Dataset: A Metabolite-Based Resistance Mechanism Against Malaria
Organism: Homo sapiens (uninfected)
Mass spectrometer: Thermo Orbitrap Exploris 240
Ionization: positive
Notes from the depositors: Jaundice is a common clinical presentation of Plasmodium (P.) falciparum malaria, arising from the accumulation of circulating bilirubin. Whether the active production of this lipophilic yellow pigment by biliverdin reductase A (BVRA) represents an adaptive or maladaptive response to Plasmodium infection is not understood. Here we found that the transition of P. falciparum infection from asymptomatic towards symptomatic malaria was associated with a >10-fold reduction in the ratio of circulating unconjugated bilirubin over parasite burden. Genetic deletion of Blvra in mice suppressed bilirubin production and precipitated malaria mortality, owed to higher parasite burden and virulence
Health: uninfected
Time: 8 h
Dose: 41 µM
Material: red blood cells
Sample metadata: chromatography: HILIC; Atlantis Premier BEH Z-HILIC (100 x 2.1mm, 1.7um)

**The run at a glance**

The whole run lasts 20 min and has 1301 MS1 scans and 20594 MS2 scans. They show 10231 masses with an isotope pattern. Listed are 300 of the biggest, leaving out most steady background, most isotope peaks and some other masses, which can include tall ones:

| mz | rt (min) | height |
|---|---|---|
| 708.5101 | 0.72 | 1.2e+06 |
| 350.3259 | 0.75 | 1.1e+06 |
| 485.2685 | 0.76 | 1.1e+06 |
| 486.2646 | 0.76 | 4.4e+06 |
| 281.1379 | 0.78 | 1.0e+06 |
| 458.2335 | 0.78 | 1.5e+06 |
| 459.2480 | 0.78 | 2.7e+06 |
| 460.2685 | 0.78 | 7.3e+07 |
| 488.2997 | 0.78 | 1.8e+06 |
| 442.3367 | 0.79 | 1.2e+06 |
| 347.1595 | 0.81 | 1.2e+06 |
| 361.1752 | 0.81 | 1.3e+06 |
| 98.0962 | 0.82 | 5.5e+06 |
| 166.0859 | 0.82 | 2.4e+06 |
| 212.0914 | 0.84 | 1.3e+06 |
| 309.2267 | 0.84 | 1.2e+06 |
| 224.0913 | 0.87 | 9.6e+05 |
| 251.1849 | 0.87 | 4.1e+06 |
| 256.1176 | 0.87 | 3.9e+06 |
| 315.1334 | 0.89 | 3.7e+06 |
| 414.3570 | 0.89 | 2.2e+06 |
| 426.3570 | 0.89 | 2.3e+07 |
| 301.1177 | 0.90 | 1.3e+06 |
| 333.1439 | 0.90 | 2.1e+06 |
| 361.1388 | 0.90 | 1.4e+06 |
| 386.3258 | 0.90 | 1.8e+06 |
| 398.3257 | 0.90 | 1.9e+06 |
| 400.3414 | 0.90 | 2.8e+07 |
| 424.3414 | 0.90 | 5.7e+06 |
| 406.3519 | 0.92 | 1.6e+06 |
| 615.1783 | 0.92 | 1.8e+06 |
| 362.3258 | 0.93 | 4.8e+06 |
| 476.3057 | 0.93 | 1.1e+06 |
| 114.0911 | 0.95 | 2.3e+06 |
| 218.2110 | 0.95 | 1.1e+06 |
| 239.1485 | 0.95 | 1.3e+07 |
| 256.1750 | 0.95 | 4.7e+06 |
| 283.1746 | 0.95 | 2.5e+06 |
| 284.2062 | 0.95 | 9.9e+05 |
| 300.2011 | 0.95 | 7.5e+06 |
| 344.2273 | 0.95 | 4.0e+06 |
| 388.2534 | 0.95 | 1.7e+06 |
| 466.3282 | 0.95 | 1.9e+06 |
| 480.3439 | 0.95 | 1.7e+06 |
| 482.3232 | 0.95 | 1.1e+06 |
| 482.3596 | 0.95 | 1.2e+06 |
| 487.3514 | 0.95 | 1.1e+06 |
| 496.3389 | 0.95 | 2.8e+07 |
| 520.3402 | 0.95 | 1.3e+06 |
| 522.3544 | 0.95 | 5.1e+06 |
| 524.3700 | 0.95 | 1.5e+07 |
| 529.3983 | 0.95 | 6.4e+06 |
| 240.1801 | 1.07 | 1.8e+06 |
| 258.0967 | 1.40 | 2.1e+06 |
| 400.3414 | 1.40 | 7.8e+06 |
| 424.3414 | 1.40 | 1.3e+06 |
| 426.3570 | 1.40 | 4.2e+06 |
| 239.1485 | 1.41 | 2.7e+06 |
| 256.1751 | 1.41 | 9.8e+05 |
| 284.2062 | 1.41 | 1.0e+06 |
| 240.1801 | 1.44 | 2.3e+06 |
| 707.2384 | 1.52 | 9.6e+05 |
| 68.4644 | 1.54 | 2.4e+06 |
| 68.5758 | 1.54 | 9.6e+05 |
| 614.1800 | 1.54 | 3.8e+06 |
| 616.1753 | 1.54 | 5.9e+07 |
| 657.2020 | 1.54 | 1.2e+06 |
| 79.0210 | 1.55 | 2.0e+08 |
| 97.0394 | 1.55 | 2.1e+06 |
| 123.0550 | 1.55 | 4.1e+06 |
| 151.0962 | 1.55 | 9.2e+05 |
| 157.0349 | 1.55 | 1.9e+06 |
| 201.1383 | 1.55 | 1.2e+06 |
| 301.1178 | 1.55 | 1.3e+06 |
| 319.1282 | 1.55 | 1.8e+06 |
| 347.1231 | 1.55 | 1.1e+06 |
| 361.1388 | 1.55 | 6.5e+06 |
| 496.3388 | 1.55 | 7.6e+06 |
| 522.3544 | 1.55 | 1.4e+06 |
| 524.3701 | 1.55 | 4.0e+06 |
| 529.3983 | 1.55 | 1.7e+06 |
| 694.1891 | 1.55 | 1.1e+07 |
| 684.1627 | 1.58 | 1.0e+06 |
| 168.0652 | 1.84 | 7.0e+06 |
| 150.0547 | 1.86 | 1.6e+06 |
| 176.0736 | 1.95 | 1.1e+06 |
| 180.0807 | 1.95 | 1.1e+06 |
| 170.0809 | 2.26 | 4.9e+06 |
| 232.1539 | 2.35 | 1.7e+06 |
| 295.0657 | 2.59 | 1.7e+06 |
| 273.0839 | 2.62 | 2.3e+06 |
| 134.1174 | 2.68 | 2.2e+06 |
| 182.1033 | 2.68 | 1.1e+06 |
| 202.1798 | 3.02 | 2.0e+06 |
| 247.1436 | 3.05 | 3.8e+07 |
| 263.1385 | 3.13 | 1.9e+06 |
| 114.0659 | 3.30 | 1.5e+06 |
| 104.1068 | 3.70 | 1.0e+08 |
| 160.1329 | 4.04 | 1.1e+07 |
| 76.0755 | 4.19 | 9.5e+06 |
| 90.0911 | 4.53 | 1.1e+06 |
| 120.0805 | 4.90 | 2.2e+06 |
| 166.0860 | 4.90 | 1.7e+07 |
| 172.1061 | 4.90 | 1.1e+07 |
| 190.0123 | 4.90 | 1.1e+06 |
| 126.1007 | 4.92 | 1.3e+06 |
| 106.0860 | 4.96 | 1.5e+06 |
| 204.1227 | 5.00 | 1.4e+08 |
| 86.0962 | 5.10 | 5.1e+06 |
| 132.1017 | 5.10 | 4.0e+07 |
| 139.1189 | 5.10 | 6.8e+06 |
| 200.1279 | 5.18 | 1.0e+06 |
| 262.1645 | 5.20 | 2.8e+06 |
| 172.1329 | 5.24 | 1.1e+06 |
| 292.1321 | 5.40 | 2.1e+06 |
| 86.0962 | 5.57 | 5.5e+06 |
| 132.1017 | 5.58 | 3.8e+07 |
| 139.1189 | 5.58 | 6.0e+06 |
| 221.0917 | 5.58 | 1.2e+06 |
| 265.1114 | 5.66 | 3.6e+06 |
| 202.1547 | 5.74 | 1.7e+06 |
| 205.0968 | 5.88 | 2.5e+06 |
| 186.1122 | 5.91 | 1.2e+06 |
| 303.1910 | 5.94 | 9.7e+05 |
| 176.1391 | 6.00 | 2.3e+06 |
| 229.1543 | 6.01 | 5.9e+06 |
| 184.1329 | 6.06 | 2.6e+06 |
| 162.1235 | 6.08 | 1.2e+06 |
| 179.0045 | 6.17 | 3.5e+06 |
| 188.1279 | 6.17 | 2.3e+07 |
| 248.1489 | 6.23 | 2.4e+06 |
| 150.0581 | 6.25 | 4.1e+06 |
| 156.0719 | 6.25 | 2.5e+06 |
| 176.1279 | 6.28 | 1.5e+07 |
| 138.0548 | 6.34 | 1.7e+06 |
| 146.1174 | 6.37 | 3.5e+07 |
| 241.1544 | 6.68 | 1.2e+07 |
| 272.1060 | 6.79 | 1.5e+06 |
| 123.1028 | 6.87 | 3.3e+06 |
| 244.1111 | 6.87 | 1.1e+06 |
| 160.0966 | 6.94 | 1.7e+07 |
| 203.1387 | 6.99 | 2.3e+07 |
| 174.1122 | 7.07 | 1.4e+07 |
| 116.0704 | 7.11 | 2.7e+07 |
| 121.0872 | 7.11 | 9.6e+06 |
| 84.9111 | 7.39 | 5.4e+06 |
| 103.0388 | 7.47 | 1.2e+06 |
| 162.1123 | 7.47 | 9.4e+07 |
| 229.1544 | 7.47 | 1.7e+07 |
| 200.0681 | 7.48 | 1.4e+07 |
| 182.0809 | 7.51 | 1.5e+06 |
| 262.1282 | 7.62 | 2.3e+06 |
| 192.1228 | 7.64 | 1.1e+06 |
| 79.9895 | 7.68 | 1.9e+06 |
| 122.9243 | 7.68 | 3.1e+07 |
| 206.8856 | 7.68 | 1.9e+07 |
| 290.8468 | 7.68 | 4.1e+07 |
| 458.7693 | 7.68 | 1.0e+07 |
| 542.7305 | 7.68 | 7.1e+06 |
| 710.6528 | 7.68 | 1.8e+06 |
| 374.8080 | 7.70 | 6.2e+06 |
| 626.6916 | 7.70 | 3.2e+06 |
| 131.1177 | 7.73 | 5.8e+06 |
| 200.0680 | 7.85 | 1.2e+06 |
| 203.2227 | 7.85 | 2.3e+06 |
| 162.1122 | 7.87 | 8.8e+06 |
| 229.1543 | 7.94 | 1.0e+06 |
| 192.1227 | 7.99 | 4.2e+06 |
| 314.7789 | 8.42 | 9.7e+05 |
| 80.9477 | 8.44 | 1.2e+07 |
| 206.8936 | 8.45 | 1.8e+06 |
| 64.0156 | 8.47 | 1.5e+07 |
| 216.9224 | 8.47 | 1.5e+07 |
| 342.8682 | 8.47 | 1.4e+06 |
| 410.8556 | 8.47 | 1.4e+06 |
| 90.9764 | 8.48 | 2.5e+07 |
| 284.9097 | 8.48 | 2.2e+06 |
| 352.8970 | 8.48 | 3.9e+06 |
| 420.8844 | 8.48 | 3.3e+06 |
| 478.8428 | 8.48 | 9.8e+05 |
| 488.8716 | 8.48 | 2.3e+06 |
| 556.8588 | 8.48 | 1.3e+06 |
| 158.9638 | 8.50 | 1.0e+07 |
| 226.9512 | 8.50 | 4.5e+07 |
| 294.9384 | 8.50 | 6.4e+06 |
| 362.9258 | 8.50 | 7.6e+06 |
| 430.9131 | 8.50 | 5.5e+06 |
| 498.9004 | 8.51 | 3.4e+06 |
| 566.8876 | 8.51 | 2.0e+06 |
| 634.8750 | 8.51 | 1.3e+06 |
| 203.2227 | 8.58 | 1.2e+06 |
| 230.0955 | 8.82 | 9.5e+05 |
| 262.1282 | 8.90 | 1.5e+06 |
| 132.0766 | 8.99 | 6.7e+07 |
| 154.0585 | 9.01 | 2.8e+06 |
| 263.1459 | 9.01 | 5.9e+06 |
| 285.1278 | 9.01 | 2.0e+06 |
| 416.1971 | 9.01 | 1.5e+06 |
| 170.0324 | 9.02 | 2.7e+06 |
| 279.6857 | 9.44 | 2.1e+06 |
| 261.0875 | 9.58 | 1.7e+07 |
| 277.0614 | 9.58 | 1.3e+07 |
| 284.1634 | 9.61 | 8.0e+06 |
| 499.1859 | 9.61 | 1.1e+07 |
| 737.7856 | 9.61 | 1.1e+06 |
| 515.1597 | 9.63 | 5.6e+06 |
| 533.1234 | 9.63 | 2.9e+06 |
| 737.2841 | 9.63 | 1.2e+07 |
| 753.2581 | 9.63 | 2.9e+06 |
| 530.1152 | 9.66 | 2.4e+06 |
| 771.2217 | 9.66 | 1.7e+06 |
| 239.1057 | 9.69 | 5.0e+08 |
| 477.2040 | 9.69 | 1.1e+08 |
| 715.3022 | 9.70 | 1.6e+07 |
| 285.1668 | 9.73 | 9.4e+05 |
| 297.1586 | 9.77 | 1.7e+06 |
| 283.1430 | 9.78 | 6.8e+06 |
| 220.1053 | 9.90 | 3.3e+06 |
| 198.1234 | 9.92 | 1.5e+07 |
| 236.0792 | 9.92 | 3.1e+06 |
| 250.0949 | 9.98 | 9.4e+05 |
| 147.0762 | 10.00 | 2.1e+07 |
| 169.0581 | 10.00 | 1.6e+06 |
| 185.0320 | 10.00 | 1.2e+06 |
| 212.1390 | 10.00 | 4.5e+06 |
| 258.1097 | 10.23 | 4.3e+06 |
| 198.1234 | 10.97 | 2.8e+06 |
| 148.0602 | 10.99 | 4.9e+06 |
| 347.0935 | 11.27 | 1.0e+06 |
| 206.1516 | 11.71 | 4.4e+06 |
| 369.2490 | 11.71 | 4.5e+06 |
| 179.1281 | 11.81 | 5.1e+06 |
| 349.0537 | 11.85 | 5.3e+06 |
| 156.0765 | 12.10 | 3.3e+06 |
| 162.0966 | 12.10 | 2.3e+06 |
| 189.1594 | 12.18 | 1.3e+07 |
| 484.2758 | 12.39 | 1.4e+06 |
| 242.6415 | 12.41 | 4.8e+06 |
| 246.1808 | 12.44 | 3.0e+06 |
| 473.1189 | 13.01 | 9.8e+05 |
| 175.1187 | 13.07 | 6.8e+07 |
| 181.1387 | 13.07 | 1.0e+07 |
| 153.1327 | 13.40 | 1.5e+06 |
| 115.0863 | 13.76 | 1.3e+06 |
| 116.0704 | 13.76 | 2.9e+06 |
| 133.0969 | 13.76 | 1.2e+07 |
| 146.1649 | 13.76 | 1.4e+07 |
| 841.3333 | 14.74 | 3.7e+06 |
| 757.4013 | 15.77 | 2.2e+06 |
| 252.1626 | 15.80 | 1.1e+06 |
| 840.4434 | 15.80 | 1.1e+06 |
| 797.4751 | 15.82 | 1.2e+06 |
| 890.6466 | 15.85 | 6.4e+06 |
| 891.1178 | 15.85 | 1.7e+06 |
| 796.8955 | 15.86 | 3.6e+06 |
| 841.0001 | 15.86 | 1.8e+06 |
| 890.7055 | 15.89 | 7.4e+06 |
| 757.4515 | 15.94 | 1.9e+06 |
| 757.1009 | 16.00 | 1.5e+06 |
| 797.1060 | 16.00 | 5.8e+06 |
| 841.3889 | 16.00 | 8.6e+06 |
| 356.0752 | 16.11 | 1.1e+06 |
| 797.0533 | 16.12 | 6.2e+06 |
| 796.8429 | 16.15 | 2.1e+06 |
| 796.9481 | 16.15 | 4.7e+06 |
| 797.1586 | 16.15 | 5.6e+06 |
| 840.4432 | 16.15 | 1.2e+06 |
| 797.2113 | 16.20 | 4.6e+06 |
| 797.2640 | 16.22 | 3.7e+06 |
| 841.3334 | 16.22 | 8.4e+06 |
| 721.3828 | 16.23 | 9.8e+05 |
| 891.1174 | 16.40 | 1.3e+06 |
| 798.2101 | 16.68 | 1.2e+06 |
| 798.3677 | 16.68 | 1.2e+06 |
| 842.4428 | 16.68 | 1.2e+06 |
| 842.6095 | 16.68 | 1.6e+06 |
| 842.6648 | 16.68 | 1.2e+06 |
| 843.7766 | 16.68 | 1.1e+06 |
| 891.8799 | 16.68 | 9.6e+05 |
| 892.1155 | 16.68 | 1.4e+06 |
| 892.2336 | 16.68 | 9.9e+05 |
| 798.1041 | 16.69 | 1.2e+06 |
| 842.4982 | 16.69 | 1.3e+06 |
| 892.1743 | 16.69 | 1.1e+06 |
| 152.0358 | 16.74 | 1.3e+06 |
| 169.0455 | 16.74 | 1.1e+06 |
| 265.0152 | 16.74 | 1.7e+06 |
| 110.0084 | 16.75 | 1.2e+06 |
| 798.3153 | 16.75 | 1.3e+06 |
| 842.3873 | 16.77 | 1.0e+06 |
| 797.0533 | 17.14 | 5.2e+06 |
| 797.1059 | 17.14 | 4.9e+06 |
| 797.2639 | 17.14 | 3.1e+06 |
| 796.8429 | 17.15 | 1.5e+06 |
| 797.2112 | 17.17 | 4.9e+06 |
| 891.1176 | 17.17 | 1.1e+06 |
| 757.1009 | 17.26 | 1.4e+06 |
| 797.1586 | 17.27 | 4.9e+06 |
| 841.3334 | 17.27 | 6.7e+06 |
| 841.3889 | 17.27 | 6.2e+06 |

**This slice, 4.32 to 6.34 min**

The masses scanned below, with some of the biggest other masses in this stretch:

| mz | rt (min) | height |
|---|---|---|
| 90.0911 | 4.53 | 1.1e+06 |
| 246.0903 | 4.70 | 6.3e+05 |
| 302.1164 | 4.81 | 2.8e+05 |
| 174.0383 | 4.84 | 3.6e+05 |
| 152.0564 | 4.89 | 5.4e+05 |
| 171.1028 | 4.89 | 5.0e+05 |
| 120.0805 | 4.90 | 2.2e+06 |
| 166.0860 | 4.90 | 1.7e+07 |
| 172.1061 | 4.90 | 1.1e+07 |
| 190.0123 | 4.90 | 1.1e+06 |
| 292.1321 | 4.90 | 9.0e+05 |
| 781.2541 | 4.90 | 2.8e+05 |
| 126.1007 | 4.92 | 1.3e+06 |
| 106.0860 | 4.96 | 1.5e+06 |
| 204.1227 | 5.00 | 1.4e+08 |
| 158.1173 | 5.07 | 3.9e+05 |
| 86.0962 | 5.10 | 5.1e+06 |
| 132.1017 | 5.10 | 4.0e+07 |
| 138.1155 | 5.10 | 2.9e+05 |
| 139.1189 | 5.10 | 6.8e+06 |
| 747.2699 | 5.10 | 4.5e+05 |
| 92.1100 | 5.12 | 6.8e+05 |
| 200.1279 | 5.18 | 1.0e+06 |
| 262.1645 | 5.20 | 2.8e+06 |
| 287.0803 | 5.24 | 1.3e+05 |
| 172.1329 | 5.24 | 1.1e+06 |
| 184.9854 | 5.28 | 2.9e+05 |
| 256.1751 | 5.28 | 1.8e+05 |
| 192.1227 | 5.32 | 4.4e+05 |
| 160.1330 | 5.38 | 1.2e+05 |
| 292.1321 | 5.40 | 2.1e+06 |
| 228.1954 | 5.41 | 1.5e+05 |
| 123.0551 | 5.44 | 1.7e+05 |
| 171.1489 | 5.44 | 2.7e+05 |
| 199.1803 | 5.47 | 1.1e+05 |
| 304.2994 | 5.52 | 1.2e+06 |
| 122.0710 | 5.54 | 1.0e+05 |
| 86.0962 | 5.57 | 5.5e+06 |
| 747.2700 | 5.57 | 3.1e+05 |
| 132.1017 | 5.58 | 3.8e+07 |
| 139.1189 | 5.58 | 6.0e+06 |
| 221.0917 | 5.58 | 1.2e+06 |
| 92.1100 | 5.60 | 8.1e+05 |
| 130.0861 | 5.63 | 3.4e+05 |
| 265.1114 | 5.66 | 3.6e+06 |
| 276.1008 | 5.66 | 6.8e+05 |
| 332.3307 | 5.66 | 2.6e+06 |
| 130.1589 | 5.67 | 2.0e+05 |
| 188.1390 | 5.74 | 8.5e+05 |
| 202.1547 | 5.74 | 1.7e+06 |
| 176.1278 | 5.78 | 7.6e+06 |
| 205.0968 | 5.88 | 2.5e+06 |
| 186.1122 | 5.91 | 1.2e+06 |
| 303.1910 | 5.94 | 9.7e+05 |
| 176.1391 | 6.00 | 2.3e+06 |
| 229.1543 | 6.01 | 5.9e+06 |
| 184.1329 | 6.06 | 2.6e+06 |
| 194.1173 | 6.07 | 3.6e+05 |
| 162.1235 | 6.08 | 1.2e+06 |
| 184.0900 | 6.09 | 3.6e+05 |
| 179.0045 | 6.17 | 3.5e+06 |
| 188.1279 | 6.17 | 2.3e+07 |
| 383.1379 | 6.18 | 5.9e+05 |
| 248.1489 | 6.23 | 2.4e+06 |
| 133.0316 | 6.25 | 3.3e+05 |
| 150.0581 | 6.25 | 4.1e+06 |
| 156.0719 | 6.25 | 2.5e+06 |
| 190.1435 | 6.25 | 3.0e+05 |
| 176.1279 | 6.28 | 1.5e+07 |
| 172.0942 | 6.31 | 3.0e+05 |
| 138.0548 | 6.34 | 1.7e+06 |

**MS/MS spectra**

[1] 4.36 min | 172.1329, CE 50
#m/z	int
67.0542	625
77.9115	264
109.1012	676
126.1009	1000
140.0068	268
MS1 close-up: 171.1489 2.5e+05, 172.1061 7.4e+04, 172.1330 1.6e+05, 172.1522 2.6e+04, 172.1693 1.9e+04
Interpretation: Ion formula C9H18NO2+; adduct and structure open.

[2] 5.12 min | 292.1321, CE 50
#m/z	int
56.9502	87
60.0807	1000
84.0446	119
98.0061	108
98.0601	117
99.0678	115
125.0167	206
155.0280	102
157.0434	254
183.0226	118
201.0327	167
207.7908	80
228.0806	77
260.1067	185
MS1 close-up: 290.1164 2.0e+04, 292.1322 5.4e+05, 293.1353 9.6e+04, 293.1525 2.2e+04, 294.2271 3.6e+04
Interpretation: Precursor loses CH4O to 260.1067. By mass alone: 98.0601 C5H8NO+, 84.0446 C4H6NO+, 60.0807 C3H10N+. Candidate ion formulas, none certain: C11H22N3O4S+ 0.41; C19H18NO2+ 0.12. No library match.

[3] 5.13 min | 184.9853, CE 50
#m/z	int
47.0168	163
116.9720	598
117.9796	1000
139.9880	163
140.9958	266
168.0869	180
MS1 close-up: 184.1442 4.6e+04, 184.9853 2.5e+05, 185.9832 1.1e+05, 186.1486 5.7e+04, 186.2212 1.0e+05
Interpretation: Reads as inorganic or metal-containing ion. Estimated probability 0.80.

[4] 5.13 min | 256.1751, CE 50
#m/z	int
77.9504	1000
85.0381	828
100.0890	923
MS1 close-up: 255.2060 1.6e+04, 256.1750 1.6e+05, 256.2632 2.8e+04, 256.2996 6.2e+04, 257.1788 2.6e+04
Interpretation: Tentative composition C10H26NO6+. Another ion of the same compound would help confirm this.

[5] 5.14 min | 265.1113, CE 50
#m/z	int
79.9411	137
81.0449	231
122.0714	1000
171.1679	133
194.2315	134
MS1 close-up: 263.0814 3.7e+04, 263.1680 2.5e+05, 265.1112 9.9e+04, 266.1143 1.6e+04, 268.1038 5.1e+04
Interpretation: Tentative composition C12H17N4OS+. Estimated probability 0.84.
Assigned peaks:
81.0449 C4H5N2+
122.0714 C6H8N3+

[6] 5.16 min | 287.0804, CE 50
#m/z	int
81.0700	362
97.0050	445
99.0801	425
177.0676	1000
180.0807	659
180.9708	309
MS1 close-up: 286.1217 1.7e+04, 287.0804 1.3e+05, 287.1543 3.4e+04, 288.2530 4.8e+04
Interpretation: Tentative composition C9H21O6P2+. Estimated probability 0.70.
Structure candidates for C9H20O6P2 [M+H]+, most likely first:
CCC1(COP(C)(=O)OC)COP(C)(=O)OC1: 37%
not listed: 63%
Assigned peaks:
81.0700 C6H9+
97.0050 CH6O3P+
99.0801 C6H11O+
177.0676 C7H14O3P+

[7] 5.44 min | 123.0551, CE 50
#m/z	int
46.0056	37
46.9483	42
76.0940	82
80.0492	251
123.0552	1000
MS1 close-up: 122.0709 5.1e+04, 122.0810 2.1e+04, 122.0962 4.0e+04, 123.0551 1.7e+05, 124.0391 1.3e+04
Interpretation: C6H7N2O+; most likely C6H6N2O as [M+H]+. No structure assigned. Estimated probability 0.93.
Structure candidates for C6H6N2O [M+H]+, most likely first:
Nicotinamide, NC(=O)c1cccnc1: 43%
Isonicotinamide, NC(=O)c1ccncc1: 10%
4H-pyrrolo[1,2-e][1,2,5]oxadiazine, C1=NOc2cccn2C1: 8%
not listed: 39%
Assigned peaks:
80.0492 C5H6N+ loss of HNCO
123.0552 precursor

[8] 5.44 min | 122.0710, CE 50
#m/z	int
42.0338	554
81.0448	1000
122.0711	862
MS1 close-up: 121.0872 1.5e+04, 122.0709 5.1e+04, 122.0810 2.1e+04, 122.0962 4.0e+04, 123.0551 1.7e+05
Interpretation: Ion formula C6H8N3+; adduct and structure open. Estimated probability 0.99.
Assigned peaks:
42.0338 C2H4N+ loss of C4H4N2
81.0448 C4H5N2+ loss of C2H3N
122.0711 precursor

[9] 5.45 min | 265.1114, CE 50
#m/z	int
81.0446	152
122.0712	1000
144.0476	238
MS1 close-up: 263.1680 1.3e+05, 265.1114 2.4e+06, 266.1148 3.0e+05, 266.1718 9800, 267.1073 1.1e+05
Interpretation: Ion formula C12H17N4OS+; adduct and structure open. Estimated probability 1.00. Class: Diazines.
Assigned peaks:
81.0446 C4H5N2+
122.0712 C6H8N3+
144.0476 C6H10NOS+

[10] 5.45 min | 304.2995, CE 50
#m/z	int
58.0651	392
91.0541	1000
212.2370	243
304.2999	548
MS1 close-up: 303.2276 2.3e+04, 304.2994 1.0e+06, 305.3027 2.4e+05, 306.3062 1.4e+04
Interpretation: Benzododecinium, CCCCCCCCCCCC[N+](C)(C)Cc1ccccc1 or a close isomer (C21H38N, [M]+). Estimated probability 0.97.
Assigned peaks:
58.0651 C3H8N+
91.0541 C7H7+
212.2370 C14H30N+ loss of C7H8
304.2999 precursor

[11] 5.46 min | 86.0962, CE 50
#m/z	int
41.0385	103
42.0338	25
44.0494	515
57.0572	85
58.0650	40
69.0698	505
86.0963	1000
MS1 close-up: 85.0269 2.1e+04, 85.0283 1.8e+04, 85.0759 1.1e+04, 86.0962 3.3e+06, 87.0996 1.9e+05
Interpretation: Ion formula C5H12N+; adduct and structure open. Estimated probability 1.00.
Assigned peaks:
41.0385 C3H5+ loss of C2H7N
42.0338 C2H4N+ loss of C3H8
44.0494 C2H6N+ loss of C3H6
58.0650 C3H8N+ loss of C2H4
69.0698 C5H9+ loss of NH3
86.0963 precursor

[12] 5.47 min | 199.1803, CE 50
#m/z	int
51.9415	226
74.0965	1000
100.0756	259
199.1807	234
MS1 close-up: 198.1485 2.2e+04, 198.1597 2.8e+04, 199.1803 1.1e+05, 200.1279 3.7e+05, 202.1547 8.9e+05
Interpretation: C11H23N2O+; most likely C11H22N2O as [M+H]+. No structure assigned. Estimated probability 0.94.
Structure candidates for C11H22N2O [M+H]+, most likely first:
3-cyclohexyl-1,1-diethylurea, CCN(CC)C(=O)NC1CCCCC1: 44%
not listed: 56%
Assigned peaks:
74.0965 C4H12N+
100.0756 C5H10NO+ loss of C6H13N
199.1807 precursor

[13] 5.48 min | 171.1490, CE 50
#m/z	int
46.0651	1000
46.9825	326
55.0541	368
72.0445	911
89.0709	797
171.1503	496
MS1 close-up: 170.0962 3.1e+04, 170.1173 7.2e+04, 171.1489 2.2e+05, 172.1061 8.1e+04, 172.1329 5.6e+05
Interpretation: 3-Cyclohexyl-1,1-dimethylurea, CN(C)C(=O)NC1CCCCC1; C9H18N2O, [M+H]+. No standard was run. Estimated probability 0.91.
Structure candidates for C9H18N2O [M+H]+, most likely first:
3-Cyclohexyl-1,1-dimethylurea, CN(C)C(=O)NC1CCCCC1: 91%
not listed: 9%
Assigned peaks:
46.0651 C2H8N+
55.0541 C4H7+
72.0445 C3H6NO+ loss of C6H13N
89.0709 C3H9N2O+ loss of C6H10
171.1503 precursor

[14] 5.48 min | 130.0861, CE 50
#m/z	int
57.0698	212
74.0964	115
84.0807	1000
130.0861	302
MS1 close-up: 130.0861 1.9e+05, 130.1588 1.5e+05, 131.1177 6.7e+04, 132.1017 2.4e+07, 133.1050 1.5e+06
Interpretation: C6H12NO2+; most likely C6H11NO2 as [M+H]+. No structure assigned. Estimated probability 1.00.
Assigned peaks:
57.0698 C4H9+ loss of C2H3NO2
74.0964 C4H12N+ loss of C2O2
84.0807 C5H10N+ loss of CH2O2
130.0861 precursor

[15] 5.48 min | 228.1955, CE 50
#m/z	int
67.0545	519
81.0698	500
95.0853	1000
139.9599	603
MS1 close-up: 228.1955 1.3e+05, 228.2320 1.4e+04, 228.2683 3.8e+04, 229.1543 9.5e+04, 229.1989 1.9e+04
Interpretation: Ion formula C13H26NO2+; adduct and structure open. Estimated probability 1.00.
Assigned peaks:
67.0545 C5H7+
81.0698 C6H9+
95.0853 C7H11+

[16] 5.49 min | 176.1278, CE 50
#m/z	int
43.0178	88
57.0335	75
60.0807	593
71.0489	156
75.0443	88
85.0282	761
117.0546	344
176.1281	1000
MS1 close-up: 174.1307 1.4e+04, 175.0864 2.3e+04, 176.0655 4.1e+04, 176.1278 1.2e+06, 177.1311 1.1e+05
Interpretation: Ion formula C8H18NO3+; adduct and structure open. Estimated probability 1.00.
Assigned peaks:
43.0178 C2H3O+
57.0335 C3H5O+
60.0807 C3H10N+
71.0489 C4H7O+
75.0443 C3H7O2+
85.0282 C4H5O2+
117.0546 C5H9O3+ loss of C3H9N
176.1281 precursor

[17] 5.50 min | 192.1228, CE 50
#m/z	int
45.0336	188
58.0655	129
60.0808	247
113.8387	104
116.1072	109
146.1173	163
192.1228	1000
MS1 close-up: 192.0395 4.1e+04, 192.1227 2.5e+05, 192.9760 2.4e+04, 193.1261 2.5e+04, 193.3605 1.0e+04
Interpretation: Ion formula C8H18NO4+; adduct and structure open. Estimated probability 1.00.
Assigned peaks:
45.0336 C2H5O+
58.0655 C3H8N+
60.0808 C3H10N+
116.1072 C6H14NO+ loss of C2H4O3
146.1173 C7H16NO2+ loss of CH2O2
192.1228 precursor

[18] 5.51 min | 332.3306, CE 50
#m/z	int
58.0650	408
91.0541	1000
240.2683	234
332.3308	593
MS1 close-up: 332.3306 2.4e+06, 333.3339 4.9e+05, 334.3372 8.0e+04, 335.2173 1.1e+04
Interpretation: Benzyl-dimethyl-tetradecylammonium, CCCCCCCCCCCCCC[N+](C)(C)Cc1ccccc1 or a close isomer (C23H42N, [M]+). Estimated probability 0.97.
Assigned peaks:
58.0650 C3H8N+
91.0541 C7H7+
240.2683 C16H34N+ loss of C7H8
332.3308 precursor

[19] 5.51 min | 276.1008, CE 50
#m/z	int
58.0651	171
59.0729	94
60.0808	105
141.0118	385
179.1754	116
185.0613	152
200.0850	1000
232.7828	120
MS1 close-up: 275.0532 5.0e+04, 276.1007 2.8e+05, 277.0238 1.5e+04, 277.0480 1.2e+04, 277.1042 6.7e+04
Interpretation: Formula C10H17N3O4S ([M+H]+), rings plus double bonds: 4. No structure assigned.
Assigned peaks:
58.0651 C3H8N+
60.0808 C3H10N+
141.0118 C5H5N2OS+
185.0613 C7H11N3OS+•
200.0850 C8H14N3OS+ loss of C2H4O3

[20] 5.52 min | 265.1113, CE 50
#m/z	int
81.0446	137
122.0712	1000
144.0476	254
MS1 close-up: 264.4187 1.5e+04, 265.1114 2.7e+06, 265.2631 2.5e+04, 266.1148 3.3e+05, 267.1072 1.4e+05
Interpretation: Putatively Thiamine (C12H17N4OS, [M]+): Cc1ncc(C[n+]2csc(CCO)c2C)c(=N)[nH]1 Regioisomers cannot be ruled out by MS2.
Assigned peaks:
81.0446 C4H5N2+
122.0712 C6H8N3+ (*Cc1cnc(C)[nH]c1=N)
144.0476 C6H10NOS+

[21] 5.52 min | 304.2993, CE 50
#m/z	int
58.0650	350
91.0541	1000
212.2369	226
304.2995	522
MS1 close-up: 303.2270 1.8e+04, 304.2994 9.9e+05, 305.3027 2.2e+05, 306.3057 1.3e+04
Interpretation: Benzododecinium, CCCCCCCCCCCC[N+](C)(C)Cc1ccccc1 or a close isomer (C21H38N, [M]+). Estimated probability 0.97.
Assigned peaks:
58.0650 C3H8N+
91.0541 C7H7+
212.2369 C14H30N+ loss of C7H8
304.2995 precursor

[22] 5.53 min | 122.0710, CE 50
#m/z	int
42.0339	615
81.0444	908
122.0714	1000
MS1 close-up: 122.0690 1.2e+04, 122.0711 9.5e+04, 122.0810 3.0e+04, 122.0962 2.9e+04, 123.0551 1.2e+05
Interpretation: Ion formula C6H8N3+; adduct and structure open. Estimated probability 1.00.
Assigned peaks:
42.0339 C2H4N+ loss of C4H4N2
81.0444 C4H5N2+ loss of C2H3N
122.0714 precursor

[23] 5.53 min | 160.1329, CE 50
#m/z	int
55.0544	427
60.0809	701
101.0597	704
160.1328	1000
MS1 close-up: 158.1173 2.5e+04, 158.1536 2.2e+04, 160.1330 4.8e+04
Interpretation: Ion formula C8H18NO2+; adduct and structure open. Estimated probability 1.00.
Assigned peaks:
55.0544 C4H7+
60.0809 C3H10N+
101.0597 C5H9O2+ loss of C3H9N
160.1328 precursor

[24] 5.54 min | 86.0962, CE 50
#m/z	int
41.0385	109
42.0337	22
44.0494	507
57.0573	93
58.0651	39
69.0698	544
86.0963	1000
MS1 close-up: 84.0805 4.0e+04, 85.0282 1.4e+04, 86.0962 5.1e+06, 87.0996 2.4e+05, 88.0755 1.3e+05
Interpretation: Ion formula C5H12N+; adduct and structure open. Estimated probability 1.00.
Assigned peaks:
41.0385 C3H5+ loss of C2H7N
42.0337 C2H4N+ loss of C3H8
44.0494 C2H6N+ loss of C3H6
58.0651 C3H8N+ loss of C2H4
69.0698 C5H9+ loss of NH3
86.0963 precursor

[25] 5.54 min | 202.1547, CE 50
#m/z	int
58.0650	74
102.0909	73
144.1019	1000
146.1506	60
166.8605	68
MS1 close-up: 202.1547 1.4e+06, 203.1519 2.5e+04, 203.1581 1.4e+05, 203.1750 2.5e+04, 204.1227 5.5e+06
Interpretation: Ion formula C9H20N3O2+; adduct and structure open. Estimated probability 0.98.
Assigned peaks:
58.0650 C3H8N+
102.0909 C5H12NO+
144.1019 C7H14NO2+ loss of C2H6N2

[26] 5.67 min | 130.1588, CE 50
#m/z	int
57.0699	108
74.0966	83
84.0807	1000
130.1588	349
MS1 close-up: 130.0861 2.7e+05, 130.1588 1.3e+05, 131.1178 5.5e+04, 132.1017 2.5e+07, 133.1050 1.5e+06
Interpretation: Tentative composition C8H20N+. Much of the strong signal is not assigned to this ion. The spectrum may be mixed.

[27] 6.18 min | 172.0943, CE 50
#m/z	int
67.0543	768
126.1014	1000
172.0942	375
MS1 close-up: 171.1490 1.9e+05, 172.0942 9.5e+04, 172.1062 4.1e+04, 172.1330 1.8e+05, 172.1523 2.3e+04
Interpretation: Tentative composition C6H15NNaO3+. Another ion of the same compound would help confirm this. The spectrum may be mixed.

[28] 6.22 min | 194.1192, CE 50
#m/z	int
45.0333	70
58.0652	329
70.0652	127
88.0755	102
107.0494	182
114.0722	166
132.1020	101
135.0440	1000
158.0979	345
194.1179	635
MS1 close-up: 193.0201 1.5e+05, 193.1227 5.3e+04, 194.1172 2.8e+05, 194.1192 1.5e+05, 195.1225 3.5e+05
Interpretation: Precursor loses 2 H2O to 158.0979. By mass alone: 132.1020 C6H14NO2+, 107.0494 C7H7O+, 88.0755 C4H10NO+, 70.0652 C4H8N+, 58.0652 C3H8N+, 45.0333 C2H5O+. No confident formula. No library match.

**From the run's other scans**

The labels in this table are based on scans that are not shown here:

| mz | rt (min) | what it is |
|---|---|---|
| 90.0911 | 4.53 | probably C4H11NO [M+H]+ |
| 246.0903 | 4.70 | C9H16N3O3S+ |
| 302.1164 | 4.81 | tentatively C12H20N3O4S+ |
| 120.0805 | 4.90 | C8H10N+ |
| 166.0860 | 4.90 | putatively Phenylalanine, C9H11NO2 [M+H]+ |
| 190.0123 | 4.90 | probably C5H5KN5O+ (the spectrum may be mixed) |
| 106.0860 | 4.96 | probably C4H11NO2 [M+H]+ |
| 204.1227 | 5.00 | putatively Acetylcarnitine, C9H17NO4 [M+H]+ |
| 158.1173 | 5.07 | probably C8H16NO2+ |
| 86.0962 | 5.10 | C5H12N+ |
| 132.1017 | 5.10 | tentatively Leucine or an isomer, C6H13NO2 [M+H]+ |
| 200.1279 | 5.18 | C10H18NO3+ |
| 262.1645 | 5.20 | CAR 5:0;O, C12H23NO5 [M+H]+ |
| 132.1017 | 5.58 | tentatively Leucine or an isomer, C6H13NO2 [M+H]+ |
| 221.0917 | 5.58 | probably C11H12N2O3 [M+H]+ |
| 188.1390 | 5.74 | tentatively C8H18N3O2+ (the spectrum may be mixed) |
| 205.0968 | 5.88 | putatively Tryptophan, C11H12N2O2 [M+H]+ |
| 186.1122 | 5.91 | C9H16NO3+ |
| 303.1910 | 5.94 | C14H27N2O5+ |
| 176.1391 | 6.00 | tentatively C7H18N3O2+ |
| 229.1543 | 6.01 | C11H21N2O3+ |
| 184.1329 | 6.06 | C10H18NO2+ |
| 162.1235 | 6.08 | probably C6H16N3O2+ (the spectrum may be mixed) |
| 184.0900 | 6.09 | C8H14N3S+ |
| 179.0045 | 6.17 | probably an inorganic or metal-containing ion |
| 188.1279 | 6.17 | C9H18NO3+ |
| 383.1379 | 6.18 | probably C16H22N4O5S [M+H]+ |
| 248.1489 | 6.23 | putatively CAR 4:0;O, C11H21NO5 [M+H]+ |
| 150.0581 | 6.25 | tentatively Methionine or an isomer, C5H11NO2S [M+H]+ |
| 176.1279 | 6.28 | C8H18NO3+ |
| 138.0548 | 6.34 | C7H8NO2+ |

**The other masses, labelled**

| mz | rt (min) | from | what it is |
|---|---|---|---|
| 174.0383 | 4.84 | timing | probably [M+Na]+ of the molecule that gives 190.0123 (C5H5N5O) |
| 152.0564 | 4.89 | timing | probably [M+H]+ of the molecule that gives 190.0123 (C5H5N5O) |
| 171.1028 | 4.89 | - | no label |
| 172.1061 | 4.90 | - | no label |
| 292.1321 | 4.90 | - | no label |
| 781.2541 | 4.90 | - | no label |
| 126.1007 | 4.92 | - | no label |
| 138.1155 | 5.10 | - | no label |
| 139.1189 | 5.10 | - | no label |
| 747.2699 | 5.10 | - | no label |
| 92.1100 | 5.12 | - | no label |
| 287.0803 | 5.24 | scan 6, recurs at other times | tentatively C9H21O6P2+ (perhaps background, or a peak's tail) |
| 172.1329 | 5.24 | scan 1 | probably C9H18NO2+ |
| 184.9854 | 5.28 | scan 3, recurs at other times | probably an inorganic or metal-containing ion (perhaps background, or a peak's tail) |
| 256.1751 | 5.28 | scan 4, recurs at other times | tentatively C10H26NO6+ (perhaps background, or a peak's tail) |
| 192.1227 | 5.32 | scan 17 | C8H18NO4+ |
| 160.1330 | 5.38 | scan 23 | C8H18NO2+ |
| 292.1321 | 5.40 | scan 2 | no label |
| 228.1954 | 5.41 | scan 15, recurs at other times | C13H26NO2+ (perhaps background, or a peak's tail) |
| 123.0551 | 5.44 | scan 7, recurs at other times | probably C6H6N2O [M+H]+ (perhaps background, or a peak's tail) |
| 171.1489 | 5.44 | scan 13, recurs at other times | 3-Cyclohexyl-1,1-dimethylurea, C9H18N2O [M+H]+ (perhaps background, or a peak's tail) |
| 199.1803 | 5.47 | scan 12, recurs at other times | probably C11H22N2O [M+H]+ (perhaps background, or a peak's tail) |
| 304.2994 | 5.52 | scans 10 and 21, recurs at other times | Benzododecinium or an isomer, C21H38N [M]+, usually a lab contaminant (perhaps background, or a peak's tail) |
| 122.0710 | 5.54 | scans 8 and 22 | C6H8N3+ |
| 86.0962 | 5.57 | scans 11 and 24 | C5H12N+ |
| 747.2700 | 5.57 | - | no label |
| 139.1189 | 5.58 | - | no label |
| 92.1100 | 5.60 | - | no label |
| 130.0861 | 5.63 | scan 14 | probably C6H11NO2 [M+H]+ |
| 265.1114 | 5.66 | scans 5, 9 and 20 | putatively Thiamine, C12H17N4OS [M]+ |
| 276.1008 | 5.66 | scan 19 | probably C10H17N3O4S [M+H]+ |
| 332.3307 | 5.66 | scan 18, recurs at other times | Benzyl-dimethyl-tetradecylammonium or an isomer, C23H42N [M]+, usually a lab contaminant (perhaps background, or a peak's tail) |
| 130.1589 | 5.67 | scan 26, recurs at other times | tentatively C8H20N+ (the spectrum may be mixed) (perhaps background, or a peak's tail) |
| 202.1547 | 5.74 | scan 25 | C9H20N3O2+ |
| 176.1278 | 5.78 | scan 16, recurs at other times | C8H18NO3+ (perhaps background, or a peak's tail) |
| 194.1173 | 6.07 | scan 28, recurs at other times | no label (perhaps background, or a peak's tail) |
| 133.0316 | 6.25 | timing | probably [M+H-NH3]+ of the molecule that gives 150.0581 (tentatively Methionine or an isomer) |
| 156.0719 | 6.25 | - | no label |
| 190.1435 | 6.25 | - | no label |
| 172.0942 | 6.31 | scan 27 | tentatively C6H15NNaO3+ (the spectrum may be mixed) |

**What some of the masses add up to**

- At 4.90 min, 3 masses probably come from one molecule, C5H5N5O: 190.0123 [M+K]+, 152.0564 [M+H]+ and 174.0383 [M+Na]+.
- At 6.25 min, 2 masses probably come from one molecule, tentatively Methionine or an isomer (C5H11NO2S): 150.0581 [M+H]+ and 133.0316 [M+H-NH3]+.